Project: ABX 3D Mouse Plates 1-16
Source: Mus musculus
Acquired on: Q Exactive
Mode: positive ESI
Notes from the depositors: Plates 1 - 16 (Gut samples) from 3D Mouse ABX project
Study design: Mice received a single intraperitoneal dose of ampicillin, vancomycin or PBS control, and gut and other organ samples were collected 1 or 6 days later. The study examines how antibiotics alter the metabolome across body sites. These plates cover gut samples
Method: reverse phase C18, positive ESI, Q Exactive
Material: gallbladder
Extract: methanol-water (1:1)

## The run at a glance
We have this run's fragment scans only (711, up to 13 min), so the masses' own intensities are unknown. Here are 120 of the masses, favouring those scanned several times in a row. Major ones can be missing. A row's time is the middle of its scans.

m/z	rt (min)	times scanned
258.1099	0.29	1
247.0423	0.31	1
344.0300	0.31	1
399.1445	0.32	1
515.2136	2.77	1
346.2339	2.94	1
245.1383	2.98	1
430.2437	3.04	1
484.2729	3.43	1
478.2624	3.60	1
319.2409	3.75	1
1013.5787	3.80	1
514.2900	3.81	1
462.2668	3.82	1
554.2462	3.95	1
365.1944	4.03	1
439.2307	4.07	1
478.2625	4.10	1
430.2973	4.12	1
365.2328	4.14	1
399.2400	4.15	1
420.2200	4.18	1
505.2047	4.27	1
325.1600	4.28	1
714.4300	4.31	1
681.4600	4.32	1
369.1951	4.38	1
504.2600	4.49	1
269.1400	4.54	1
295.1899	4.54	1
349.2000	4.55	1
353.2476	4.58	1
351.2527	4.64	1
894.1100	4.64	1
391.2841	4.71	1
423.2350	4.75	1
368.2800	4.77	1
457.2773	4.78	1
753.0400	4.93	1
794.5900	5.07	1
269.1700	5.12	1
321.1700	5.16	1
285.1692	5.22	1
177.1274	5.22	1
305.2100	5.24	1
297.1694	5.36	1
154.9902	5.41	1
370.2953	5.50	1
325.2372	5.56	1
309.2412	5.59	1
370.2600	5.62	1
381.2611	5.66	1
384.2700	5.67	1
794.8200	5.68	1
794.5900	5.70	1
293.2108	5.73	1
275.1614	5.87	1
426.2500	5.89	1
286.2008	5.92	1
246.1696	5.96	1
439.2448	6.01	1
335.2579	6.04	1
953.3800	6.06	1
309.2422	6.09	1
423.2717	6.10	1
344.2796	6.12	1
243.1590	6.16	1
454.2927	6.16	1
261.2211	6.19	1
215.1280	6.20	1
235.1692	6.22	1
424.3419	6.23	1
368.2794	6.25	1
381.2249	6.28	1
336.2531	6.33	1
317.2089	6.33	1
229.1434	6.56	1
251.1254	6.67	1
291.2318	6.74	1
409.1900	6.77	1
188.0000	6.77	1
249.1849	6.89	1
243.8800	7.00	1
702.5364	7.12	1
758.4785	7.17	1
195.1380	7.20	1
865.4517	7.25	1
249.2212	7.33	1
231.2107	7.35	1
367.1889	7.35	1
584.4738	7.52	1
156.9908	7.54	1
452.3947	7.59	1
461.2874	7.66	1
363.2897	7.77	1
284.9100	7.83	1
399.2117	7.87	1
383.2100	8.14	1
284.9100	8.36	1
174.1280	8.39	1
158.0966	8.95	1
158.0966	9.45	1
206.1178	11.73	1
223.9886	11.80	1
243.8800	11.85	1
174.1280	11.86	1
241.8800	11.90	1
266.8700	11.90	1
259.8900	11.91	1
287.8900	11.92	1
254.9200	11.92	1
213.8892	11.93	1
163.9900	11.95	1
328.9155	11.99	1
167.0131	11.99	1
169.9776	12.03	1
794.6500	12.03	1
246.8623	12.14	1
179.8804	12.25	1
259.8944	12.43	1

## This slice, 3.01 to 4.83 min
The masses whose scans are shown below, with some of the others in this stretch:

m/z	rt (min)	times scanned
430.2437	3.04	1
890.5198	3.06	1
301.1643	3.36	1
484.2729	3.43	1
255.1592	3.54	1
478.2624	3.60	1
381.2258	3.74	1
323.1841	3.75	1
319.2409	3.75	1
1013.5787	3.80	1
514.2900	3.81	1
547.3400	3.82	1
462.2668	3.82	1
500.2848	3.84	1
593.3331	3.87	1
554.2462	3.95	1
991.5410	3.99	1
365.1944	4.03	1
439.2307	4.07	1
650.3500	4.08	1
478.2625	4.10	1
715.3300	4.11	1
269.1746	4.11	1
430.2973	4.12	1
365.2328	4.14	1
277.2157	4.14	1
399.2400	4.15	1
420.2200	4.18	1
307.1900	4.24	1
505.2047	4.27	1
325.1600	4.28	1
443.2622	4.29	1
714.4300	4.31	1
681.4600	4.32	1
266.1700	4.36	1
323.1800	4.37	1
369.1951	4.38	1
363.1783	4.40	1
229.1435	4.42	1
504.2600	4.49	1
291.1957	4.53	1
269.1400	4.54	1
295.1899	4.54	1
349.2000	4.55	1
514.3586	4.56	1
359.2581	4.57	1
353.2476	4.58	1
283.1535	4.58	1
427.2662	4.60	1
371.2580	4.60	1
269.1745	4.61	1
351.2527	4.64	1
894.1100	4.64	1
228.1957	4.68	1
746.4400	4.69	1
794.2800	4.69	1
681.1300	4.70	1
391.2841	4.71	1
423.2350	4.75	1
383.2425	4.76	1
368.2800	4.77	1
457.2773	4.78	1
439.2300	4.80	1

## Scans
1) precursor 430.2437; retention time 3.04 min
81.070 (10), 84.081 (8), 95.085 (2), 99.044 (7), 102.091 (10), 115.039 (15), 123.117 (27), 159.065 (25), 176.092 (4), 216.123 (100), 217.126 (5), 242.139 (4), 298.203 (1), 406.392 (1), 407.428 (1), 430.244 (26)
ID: The ion is C21H36NO8+. Likely class: Carboxylic acids and derivatives.
Fragment ions: 81.070 C6H9+; 84.081 C5H10N+; 99.044 C5H7O2+; 102.091 C5H12NO+; 115.039 C5H7O3+; 123.117 C9H15+; 159.065 C7H11O4+; 216.123 C10H18NO4+; 430.244 C21H36NO8+ precursor

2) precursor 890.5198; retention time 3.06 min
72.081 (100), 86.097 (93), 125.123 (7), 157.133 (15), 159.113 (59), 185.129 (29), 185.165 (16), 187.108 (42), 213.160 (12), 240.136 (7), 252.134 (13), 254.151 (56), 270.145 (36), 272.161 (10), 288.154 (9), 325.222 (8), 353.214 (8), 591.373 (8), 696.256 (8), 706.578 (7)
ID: Small ions: 159.113 C7H15N2O2+, 157.133 C8H17N2O+, 86.097 C5H12N+, 72.081 C4H10N+. Possible markers: 86.097 (leucine or isoleucine immonium).

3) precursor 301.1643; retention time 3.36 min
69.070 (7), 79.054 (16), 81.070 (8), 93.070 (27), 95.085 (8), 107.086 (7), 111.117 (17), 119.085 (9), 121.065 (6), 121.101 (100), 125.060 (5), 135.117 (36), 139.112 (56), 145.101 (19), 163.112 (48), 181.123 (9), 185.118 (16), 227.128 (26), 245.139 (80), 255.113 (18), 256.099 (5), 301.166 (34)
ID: The ion is C15H25O6+.
Fragment ions: 69.070 C5H9+; 79.054 C6H7+; 81.070 C6H9+; 93.070 C7H9+; 95.085 C7H11+; 107.086 C8H11+; 111.117 C8H15+; 119.085 C9H11+; 121.065 C8H9O+; 121.101 C9H13+; 125.060 C7H9O2+; 135.117 C10H15+; 139.112 C9H15O+; 145.101 C11H13+; 163.112 C11H15O+; 181.123 C11H17O2+; 185.118 C10H17O3+; 227.128 C12H19O4+ (loss of C3H6O2); 245.139 C12H21O5+ (loss of C3H4O); 301.166 C15H25O6+ precursor

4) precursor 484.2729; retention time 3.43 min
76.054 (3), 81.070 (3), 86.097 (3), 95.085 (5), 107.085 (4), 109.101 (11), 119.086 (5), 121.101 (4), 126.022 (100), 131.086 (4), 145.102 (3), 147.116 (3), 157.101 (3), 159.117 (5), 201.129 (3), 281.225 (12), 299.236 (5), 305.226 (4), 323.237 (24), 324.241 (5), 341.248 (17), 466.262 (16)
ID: Ion formula probably C25H42NO6S+. Likely class: Steroids and steroid derivatives.
Fragment ions: 95.085 C7H11+; 107.085 C8H11+; 109.101 C8H13+; 119.086 C9H11+; 121.101 C9H13+; 126.022 C2H8NO3S+; 159.117 C12H15+; 323.237 C23H31O+; 341.248 C23H33O2+; 466.262 C25H40NO5S+ (loss of H2O)

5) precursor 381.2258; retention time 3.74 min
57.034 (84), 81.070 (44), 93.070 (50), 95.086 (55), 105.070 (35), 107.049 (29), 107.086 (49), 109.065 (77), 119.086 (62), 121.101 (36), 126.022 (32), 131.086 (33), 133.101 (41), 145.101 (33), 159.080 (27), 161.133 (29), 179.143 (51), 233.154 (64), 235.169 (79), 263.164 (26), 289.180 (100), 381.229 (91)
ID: Ion formula probably C21H33O6+.
Fragment ions: 57.034 C3H5O+; 81.070 C6H9+; 93.070 C7H9+; 95.086 C7H11+; 105.070 C8H9+; 107.049 C7H7O+; 107.086 C8H11+; 109.065 C7H9O+; 119.086 C9H11+; 121.101 C9H13+; 131.086 C10H11+; 133.101 C10H13+; 145.101 C11H13+; 159.080 C11H11O+; 161.133 C12H17+; 179.143 C12H19O+; 233.154 C15H21O2+; 235.169 C15H23O2+; 263.164 C16H23O3+; 289.180 C18H25O3+ (loss of C3H8O3); 381.229 C21H33O6+ precursor

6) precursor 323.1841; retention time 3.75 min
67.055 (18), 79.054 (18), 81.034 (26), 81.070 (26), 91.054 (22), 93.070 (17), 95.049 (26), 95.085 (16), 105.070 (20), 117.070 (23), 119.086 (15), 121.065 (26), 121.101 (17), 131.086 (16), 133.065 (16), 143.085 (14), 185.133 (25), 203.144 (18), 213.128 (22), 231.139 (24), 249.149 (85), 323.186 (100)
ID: Ion formula probably C18H27O5+. This ion alone may not settle the call.
Fragment ions: 67.055 C5H7+; 79.054 C6H7+; 81.034 C5H5O+; 81.070 C6H9+; 91.054 C7H7+; 93.070 C7H9+; 95.049 C6H7O+; 95.085 C7H11+; 105.070 C8H9+; 117.070 C9H9+; 119.086 C9H11+; 121.065 C8H9O+; 121.101 C9H13+; 131.086 C10H11+; 133.065 C9H9O+; 143.085 C11H11+; 185.133 C14H17+; 203.144 C14H19O+; 213.128 C15H17O+; 231.139 C15H19O2+ (loss of C3H8O3); 249.149 C15H21O3+ (loss of C3H6O2); 323.186 C18H27O5+ precursor

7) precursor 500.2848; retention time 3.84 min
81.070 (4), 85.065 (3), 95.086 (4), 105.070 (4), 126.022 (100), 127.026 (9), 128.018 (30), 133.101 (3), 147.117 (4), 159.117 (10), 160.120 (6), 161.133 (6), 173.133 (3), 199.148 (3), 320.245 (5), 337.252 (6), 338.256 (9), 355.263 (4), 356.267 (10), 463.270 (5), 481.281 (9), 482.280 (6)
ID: Level 4: C24H36F3N5O3 | [M+H]+.
Fragment ions: 105.070 C8H9+; 128.018 C5H2F2N2+•; 159.117 C12H15+; 356.267 C17H34N5O3+

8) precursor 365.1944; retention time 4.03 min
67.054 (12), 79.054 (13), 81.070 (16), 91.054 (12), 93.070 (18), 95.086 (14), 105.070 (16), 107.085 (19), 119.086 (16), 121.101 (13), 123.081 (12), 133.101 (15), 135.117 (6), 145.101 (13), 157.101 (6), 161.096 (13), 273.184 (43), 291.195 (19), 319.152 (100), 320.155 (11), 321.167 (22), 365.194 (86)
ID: Ion formula probably C18H30NaO6+.
Fragment ions: 67.054 C5H7+; 79.054 C6H7+; 81.070 C6H9+; 91.054 C7H7+; 93.070 C7H9+; 95.086 C7H11+; 105.070 C8H9+; 107.085 C8H11+; 119.086 C9H11+; 121.101 C9H13+; 123.081 C8H11O+; 133.101 C10H13+; 135.117 C10H15+; 145.101 C11H13+; 157.101 C12H13+; 161.096 C11H13O+; 273.184 C18H25O2+; 291.195 C18H27O3+; 319.152 C16H24NaO5+ (loss of C2H6O); 321.167 C16H26NaO5+ (loss of C2H4O); 365.194 C18H30NaO6+ precursor

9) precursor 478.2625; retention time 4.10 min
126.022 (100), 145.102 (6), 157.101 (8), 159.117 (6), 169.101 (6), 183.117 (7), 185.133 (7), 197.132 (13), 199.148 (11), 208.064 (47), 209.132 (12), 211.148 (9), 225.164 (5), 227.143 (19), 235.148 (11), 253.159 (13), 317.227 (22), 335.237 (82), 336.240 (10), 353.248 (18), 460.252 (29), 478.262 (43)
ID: C26H43NO7S, [M+H-2H2O]+, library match (level 2). SMILES CC(CCC(=O)NCCS(=O)(=O)O)C1CCC2C3C(O)CC4CC(=O)CCC4(C)C3CC(O)C12C.
Fragment ions: 126.022 C2H8NO3S+; 145.102 C11H13+; 157.101 C12H13+; 159.117 C12H15+; 169.101 C13H13+; 183.117 C14H15+; 185.133 C14H17+; 197.132 C15H17+; 199.148 C15H19+; 208.064 C7H14NO4S+; 209.132 C16H17+; 211.148 C16H19+; 225.164 C17H21+; 227.143 C16H19O+; 235.148 C18H19+; 253.159 C18H21O+; 317.227 C24H29+; 335.237 C24H31O+; 353.248 C24H33O2+; 460.252 C26H38NO4S+ (loss of H2O); 478.262 C26H40NO5S+ precursor

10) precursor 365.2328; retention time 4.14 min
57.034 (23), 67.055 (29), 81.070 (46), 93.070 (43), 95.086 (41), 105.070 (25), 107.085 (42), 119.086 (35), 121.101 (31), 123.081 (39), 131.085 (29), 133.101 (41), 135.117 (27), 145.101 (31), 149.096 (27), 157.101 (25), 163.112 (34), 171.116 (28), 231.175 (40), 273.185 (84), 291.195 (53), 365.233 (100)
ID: The ion is C21H33O5+.
Fragment ions: 57.034 C3H5O+; 67.055 C5H7+; 81.070 C6H9+; 93.070 C7H9+; 95.086 C7H11+; 105.070 C8H9+; 107.085 C8H11+; 119.086 C9H11+; 121.101 C9H13+; 123.081 C8H11O+; 131.085 C10H11+; 133.101 C10H13+; 135.117 C10H15+; 145.101 C11H13+; 149.096 C10H13O+; 157.101 C12H13+; 163.112 C11H15O+; 171.116 C13H15+; 231.175 C16H23O+; 273.185 C18H25O2+ (loss of C3H8O3); 291.195 C18H27O3+ (loss of C3H6O2); 365.233 C21H33O5+ precursor

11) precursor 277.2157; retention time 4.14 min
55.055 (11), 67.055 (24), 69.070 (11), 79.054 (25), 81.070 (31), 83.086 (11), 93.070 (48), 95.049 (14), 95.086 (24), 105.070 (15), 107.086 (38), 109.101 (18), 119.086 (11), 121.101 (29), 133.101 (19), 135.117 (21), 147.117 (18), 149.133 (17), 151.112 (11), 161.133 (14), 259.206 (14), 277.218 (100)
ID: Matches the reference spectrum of FA 18:4: C18H28O2, ion [M+H]+. Double-bond position and branching are not determined. Compound class: fatty acid.
Fragment ions: 55.055 C4H7+; 67.055 C5H7+; 69.070 C5H9+; 79.054 C6H7+; 81.070 C6H9+; 83.086 C6H11+; 93.070 C7H9+; 95.049 C6H7O+; 95.086 C7H11+; 105.070 C8H9+; 107.086 C8H11+; 109.101 C8H13+; 119.086 C9H11+; 121.101 C9H13+; 133.101 C10H13+; 135.117 C10H15+; 147.117 C11H15+; 149.133 C11H17+; 151.112 C10H15O+; 161.133 C12H17+; 259.206 C18H27O+ (loss of H2O); 277.218 C18H29O2+ precursor

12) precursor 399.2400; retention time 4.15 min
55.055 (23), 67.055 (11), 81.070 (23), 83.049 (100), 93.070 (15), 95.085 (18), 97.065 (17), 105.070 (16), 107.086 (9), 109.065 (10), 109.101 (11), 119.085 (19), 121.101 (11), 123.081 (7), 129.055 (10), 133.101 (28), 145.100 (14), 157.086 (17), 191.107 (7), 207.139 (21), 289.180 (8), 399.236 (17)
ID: Small ions: 157.086 C8H13O3+, 133.101 C10H13+, 129.055 C6H9O3+, 123.081 C8H11O+, 121.101 C9H13+, 119.085 C9H11+, 109.101 C8H13+, 109.065 C7H9O+, 107.086 C8H11+, 105.070 C8H9+, 97.065 C6H9O+, 95.085 C7H11+, 93.070 C7H9+, 83.049 C5H7O+, 81.070 C6H9+, 67.055 C5H7+, 55.055 C4H7+.

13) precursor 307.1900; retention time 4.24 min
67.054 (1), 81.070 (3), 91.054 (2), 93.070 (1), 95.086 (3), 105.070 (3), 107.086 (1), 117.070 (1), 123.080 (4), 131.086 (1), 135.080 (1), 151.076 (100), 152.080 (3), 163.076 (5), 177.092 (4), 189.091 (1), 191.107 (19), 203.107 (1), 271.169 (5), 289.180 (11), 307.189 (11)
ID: The ion is C18H27O4+.
Fragment ions: 151.076 C9H11O2+; 163.076 C10H11O2+; 191.107 C12H15O2+; 271.169 C18H23O2+ (loss of 2 H2O); 289.180 C18H25O3+ (loss of H2O); 307.189 C18H27O4+ precursor

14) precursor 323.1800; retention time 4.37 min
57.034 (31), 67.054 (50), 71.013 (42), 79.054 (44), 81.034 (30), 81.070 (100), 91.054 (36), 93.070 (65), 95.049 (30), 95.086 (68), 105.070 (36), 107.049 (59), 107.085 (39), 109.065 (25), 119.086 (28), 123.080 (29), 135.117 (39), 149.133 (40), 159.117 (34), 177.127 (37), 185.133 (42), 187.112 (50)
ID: Small ions: 159.117 C12H15+, 149.133 C11H17+, 135.117 C10H15+, 123.080 C8H11O+, 119.086 C9H11+, 109.065 C7H9O+, 107.085 C8H11+, 107.049 C7H7O+, 105.070 C8H9+, 95.086 C7H11+, 95.049 C6H7O+, 93.070 C7H9+, 91.054 C7H7+, 81.070 C6H9+, 81.034 C5H5O+, 79.054 C6H7+, 71.013 C3H3O2+, 67.054 C5H7+, 57.034 C3H5O+. Possible markers: 91.054 (benzyl or tropylium). Tentative formulas, best first: C22H24FO+ 0.36.

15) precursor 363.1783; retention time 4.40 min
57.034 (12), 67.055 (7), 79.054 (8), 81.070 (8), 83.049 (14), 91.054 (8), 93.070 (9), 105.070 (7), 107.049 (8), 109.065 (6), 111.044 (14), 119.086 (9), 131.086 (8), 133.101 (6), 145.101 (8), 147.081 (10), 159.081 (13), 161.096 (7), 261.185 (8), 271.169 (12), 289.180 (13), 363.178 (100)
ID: Ion formula probably C18H28NaO6+. This ion alone may not settle the call.
Fragment ions: 57.034 C3H5O+; 67.055 C5H7+; 79.054 C6H7+; 81.070 C6H9+; 83.049 C5H7O+; 91.054 C7H7+; 93.070 C7H9+; 105.070 C8H9+; 107.049 C7H7O+; 109.065 C7H9O+; 111.044 C6H7O2+; 119.086 C9H11+; 131.086 C10H11+; 133.101 C10H13+; 145.101 C11H13+; 147.081 C10H11O+; 159.081 C11H11O+; 161.096 C11H13O+; 261.185 C17H25O2+; 271.169 C18H23O2+; 289.180 C18H25O3+; 363.178 C18H28NaO6+ precursor

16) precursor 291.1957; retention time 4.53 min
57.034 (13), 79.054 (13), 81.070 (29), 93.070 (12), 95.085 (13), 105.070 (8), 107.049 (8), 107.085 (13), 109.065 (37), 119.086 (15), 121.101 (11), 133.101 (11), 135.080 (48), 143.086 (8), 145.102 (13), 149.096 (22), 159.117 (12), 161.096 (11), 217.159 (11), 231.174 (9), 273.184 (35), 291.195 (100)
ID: The ion is C18H27O3+.
Fragment ions: 57.034 C3H5O+; 79.054 C6H7+; 81.070 C6H9+; 93.070 C7H9+; 95.085 C7H11+; 105.070 C8H9+; 107.049 C7H7O+; 107.085 C8H11+; 109.065 C7H9O+; 119.086 C9H11+; 121.101 C9H13+; 133.101 C10H13+; 135.080 C9H11O+; 143.086 C11H11+; 145.102 C11H13+; 149.096 C10H13O+; 159.117 C12H15+; 161.096 C11H13O+; 217.159 C15H21O+ (loss of C3H6O2); 231.174 C16H23O+ (loss of C2H4O2); 291.195 C18H27O3+ precursor

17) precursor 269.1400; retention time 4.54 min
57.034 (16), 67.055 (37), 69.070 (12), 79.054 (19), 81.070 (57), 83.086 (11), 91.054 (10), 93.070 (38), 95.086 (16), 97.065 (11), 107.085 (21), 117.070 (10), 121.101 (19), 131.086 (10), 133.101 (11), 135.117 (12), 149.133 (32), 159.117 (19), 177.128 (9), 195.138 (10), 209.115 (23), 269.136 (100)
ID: Small ions: 159.117 C12H15+, 149.133 C11H17+, 135.117 C10H15+, 133.101 C10H13+, 131.086 C10H11+, 121.101 C9H13+, 117.070 C9H9+, 107.085 C8H11+, 97.065 C6H9O+, 95.086 C7H11+, 93.070 C7H9+, 91.054 C7H7+, 83.086 C6H11+, 81.070 C6H9+, 79.054 C6H7+, 69.070 C5H9+, 67.055 C5H7+, 57.034 C3H5O+. Possible markers: 91.054 (benzyl or tropylium). Tentative formulas, best first: C15H17N4O+ 0.21.

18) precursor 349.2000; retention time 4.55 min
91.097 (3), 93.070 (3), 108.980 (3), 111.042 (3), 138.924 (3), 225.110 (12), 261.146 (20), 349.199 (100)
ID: Likely formula C18H30O5 ([M+Na]+, ion C18H30NaO5+).
Chance of each structure for C18H30O5 [M+Na]+: CCC(O)C1CC(C=CC=CCCCCCCCC(=O)O)OO1 0.09; other 0.91
Fragment ions: 93.070 C7H9+; 111.042 C4H8NaO2+; 225.110 C10H18NaO4+; 261.146 C14H22NaO3+ (loss of C4H8O2); 349.199 C18H30NaO5+ precursor

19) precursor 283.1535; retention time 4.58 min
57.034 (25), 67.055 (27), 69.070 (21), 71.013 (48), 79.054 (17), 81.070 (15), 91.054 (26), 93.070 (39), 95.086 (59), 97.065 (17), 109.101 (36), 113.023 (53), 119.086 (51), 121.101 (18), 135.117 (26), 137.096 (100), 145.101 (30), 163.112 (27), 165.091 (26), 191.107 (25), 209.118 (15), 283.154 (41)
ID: The ion is C15H23O5+.
Fragment ions: 57.034 C3H5O+; 67.055 C5H7+; 69.070 C5H9+; 71.013 C3H3O2+; 79.054 C6H7+; 81.070 C6H9+; 91.054 C7H7+; 93.070 C7H9+; 95.086 C7H11+; 97.065 C6H9O+; 109.101 C8H13+; 113.023 C5H5O3+; 119.086 C9H11+; 121.101 C9H13+; 135.117 C10H15+; 137.096 C9H13O+; 145.101 C11H13+; 163.112 C11H15O+; 165.091 C10H13O2+; 191.107 C12H15O2+ (loss of C3H8O3); 209.118 C12H17O3+ (loss of C3H6O2); 283.154 C15H23O5+ precursor

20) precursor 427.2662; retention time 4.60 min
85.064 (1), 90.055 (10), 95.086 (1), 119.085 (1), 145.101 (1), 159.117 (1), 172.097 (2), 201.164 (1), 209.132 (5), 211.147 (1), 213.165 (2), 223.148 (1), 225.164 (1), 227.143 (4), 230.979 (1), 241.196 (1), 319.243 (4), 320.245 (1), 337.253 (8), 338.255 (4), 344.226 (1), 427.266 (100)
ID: Small ions: 172.097 C8H14NO3+, 159.117 C12H15+, 145.101 C11H13+, 119.085 C9H11+, 95.086 C7H11+, 90.055 C3H8NO2+, 85.064 C5H9O+.

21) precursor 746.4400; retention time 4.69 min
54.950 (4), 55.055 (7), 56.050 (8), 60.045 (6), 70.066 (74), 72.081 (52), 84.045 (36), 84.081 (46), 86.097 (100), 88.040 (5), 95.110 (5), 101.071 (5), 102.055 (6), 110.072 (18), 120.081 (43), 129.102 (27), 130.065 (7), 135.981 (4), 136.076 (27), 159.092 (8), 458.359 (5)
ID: Small ions: 136.076 C8H10NO+, 130.065 C9H8N+, 129.102 C6H13N2O+, 120.081 C8H10N+, 110.072 C5H8N3+, 102.055 C4H8NO2+, 101.071 C4H9N2O+, 86.097 C5H12N+, 84.081 C5H10N+, 84.045 C4H6NO+, 72.081 C4H10N+, 70.066 C4H8N+, 60.045 C2H6NO+, 56.050 C3H6N+, 55.055 C4H7+. Possible markers: 136.076 (tyrosine immonium), 120.081 (phenylalanine immonium), 110.072 (histidine immonium).

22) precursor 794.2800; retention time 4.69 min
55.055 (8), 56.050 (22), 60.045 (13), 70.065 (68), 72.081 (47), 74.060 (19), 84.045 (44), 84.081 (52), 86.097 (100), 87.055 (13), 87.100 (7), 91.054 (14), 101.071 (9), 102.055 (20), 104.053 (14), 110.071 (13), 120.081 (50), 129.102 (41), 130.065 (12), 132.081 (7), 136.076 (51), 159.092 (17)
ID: Small ions: 159.092 C10H11N2+, 136.076 C8H10NO+, 132.081 C9H10N+, 130.065 C9H8N+, 129.102 C6H13N2O+, 120.081 C8H10N+, 110.071 C5H8N3+, 102.055 C4H8NO2+, 101.071 C4H9N2O+, 91.054 C7H7+, 87.055 C3H7N2O+, 86.097 C5H12N+, 84.081 C5H10N+, 84.045 C4H6NO+, 74.060 C3H8NO+, 72.081 C4H10N+, 70.065 C4H8N+, 60.045 C2H6NO+, 56.050 C3H6N+, 55.055 C4H7+. Possible markers: 159.092 (tryptophan immonium), 136.076 (tyrosine immonium), 120.081 (phenylalanine immonium).

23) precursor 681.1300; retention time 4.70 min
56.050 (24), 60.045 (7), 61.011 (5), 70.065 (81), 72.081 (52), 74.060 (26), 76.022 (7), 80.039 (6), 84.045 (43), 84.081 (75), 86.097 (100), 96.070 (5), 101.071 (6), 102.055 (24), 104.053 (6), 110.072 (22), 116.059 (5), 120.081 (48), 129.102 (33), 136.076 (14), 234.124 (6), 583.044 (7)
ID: Small ions: 136.076 C8H10NO+, 129.102 C6H13N2O+, 120.081 C8H10N+, 110.072 C5H8N3+, 102.055 C4H8NO2+, 101.071 C4H9N2O+, 86.097 C5H12N+, 84.081 C5H10N+, 84.045 C4H6NO+, 74.060 C3H8NO+, 72.081 C4H10N+, 70.065 C4H8N+, 60.045 C2H6NO+, 56.050 C3H6N+. Possible markers: 120.081 (phenylalanine immonium), 110.072 (histidine immonium), 86.097 (leucine or isoleucine immonium).

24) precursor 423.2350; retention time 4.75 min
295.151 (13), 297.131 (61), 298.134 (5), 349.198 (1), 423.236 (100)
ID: The ion is C21H36NaO7+.
Fragment ions: 295.151 C14H24NaO5+; 297.131 C13H22NaO6+; 423.236 C21H36NaO7+ precursor

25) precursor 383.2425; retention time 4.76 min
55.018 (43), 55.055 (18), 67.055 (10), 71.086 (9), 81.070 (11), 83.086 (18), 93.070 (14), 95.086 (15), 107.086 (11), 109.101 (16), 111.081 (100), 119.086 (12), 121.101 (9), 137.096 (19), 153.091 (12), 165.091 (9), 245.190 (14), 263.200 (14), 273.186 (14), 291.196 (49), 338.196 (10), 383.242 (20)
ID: The ion is C21H35O6+.
Fragment ions: 55.018 C3H3O+; 55.055 C4H7+; 67.055 C5H7+; 71.086 C5H11+; 81.070 C6H9+; 83.086 C6H11+; 93.070 C7H9+; 95.086 C7H11+; 107.086 C8H11+; 109.101 C8H13+; 111.081 C7H11O+; 119.086 C9H11+; 121.101 C9H13+; 137.096 C9H13O+; 153.091 C9H13O2+; 165.091 C10H13O2+; 245.190 C17H25O+; 263.200 C17H27O2+; 273.186 C18H25O2+; 291.196 C18H27O3+ (loss of C3H8O3); 383.242 C21H35O6+ precursor

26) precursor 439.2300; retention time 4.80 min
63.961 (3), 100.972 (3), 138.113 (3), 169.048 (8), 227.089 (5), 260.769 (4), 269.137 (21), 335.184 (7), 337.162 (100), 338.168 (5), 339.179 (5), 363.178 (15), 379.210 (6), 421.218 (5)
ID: Ion formula probably C21H36NaO8+.
Fragment ions: 169.048 C6H10NaO4+; 227.089 C9H16NaO5+; 269.137 C12H22NaO5+; 335.184 C17H28NaO5+; 337.162 C16H26NaO6+; 339.179 C16H28NaO6+; 363.178 C18H28NaO6+ (loss of C3H8O2); 379.210 C19H32NaO6+ (loss of C2H4O2)

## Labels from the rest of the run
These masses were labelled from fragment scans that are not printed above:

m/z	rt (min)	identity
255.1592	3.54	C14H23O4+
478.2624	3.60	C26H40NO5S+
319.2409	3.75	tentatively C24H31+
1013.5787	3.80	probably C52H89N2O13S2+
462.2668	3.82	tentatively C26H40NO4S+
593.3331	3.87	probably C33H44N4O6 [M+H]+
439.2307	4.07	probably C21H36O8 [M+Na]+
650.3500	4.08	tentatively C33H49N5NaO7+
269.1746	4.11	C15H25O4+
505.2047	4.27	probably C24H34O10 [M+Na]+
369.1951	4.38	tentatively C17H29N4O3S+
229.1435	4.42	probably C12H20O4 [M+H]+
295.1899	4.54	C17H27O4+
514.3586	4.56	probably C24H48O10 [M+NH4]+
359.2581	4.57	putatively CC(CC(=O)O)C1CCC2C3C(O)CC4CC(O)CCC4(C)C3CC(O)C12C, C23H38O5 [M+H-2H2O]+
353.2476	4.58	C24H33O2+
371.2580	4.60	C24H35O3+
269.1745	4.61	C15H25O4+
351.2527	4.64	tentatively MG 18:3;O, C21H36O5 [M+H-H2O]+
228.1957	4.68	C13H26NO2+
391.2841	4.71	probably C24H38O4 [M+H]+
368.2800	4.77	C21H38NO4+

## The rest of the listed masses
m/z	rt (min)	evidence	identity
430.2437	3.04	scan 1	C21H36NO8+
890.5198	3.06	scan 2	not assigned
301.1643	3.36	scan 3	C15H25O6+
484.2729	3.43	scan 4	tentatively C25H42NO6S+
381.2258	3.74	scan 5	tentatively C21H33O6+
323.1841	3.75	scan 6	tentatively C18H27O5+
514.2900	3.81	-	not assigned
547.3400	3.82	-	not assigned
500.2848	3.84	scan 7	probably C24H36F3N5O3 [M+H]+
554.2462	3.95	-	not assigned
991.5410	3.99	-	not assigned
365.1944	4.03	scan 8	tentatively C18H30NaO6+
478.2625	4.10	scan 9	putatively CC(CCC(=O)NCCS(=O)(=O)O)C1CCC2C3C(O)CC4CC(=O)CCC4(C)C3CC(O)C12C, C26H43NO7S [M+H-2H2O]+
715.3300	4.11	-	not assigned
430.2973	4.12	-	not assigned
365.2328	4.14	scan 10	C21H33O5+
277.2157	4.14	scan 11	putatively FA 18:4, C18H28O2 [M+H]+
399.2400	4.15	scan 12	not assigned
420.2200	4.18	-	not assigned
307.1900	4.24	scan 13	C18H27O4+
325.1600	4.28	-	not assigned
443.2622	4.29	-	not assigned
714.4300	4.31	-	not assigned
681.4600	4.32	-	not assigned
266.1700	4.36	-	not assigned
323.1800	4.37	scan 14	not assigned
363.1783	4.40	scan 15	tentatively C18H28NaO6+
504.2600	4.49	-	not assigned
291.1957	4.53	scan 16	C18H27O3+
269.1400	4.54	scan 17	not assigned
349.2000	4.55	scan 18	probably C18H30O5 [M+Na]+
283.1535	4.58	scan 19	C15H23O5+
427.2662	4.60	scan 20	not assigned
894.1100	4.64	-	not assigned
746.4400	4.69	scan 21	not assigned
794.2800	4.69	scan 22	not assigned
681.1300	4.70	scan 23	not assigned
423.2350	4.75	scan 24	C21H36NaO7+
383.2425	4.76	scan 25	C21H35O6+
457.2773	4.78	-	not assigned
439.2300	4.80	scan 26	tentatively C21H36NaO8+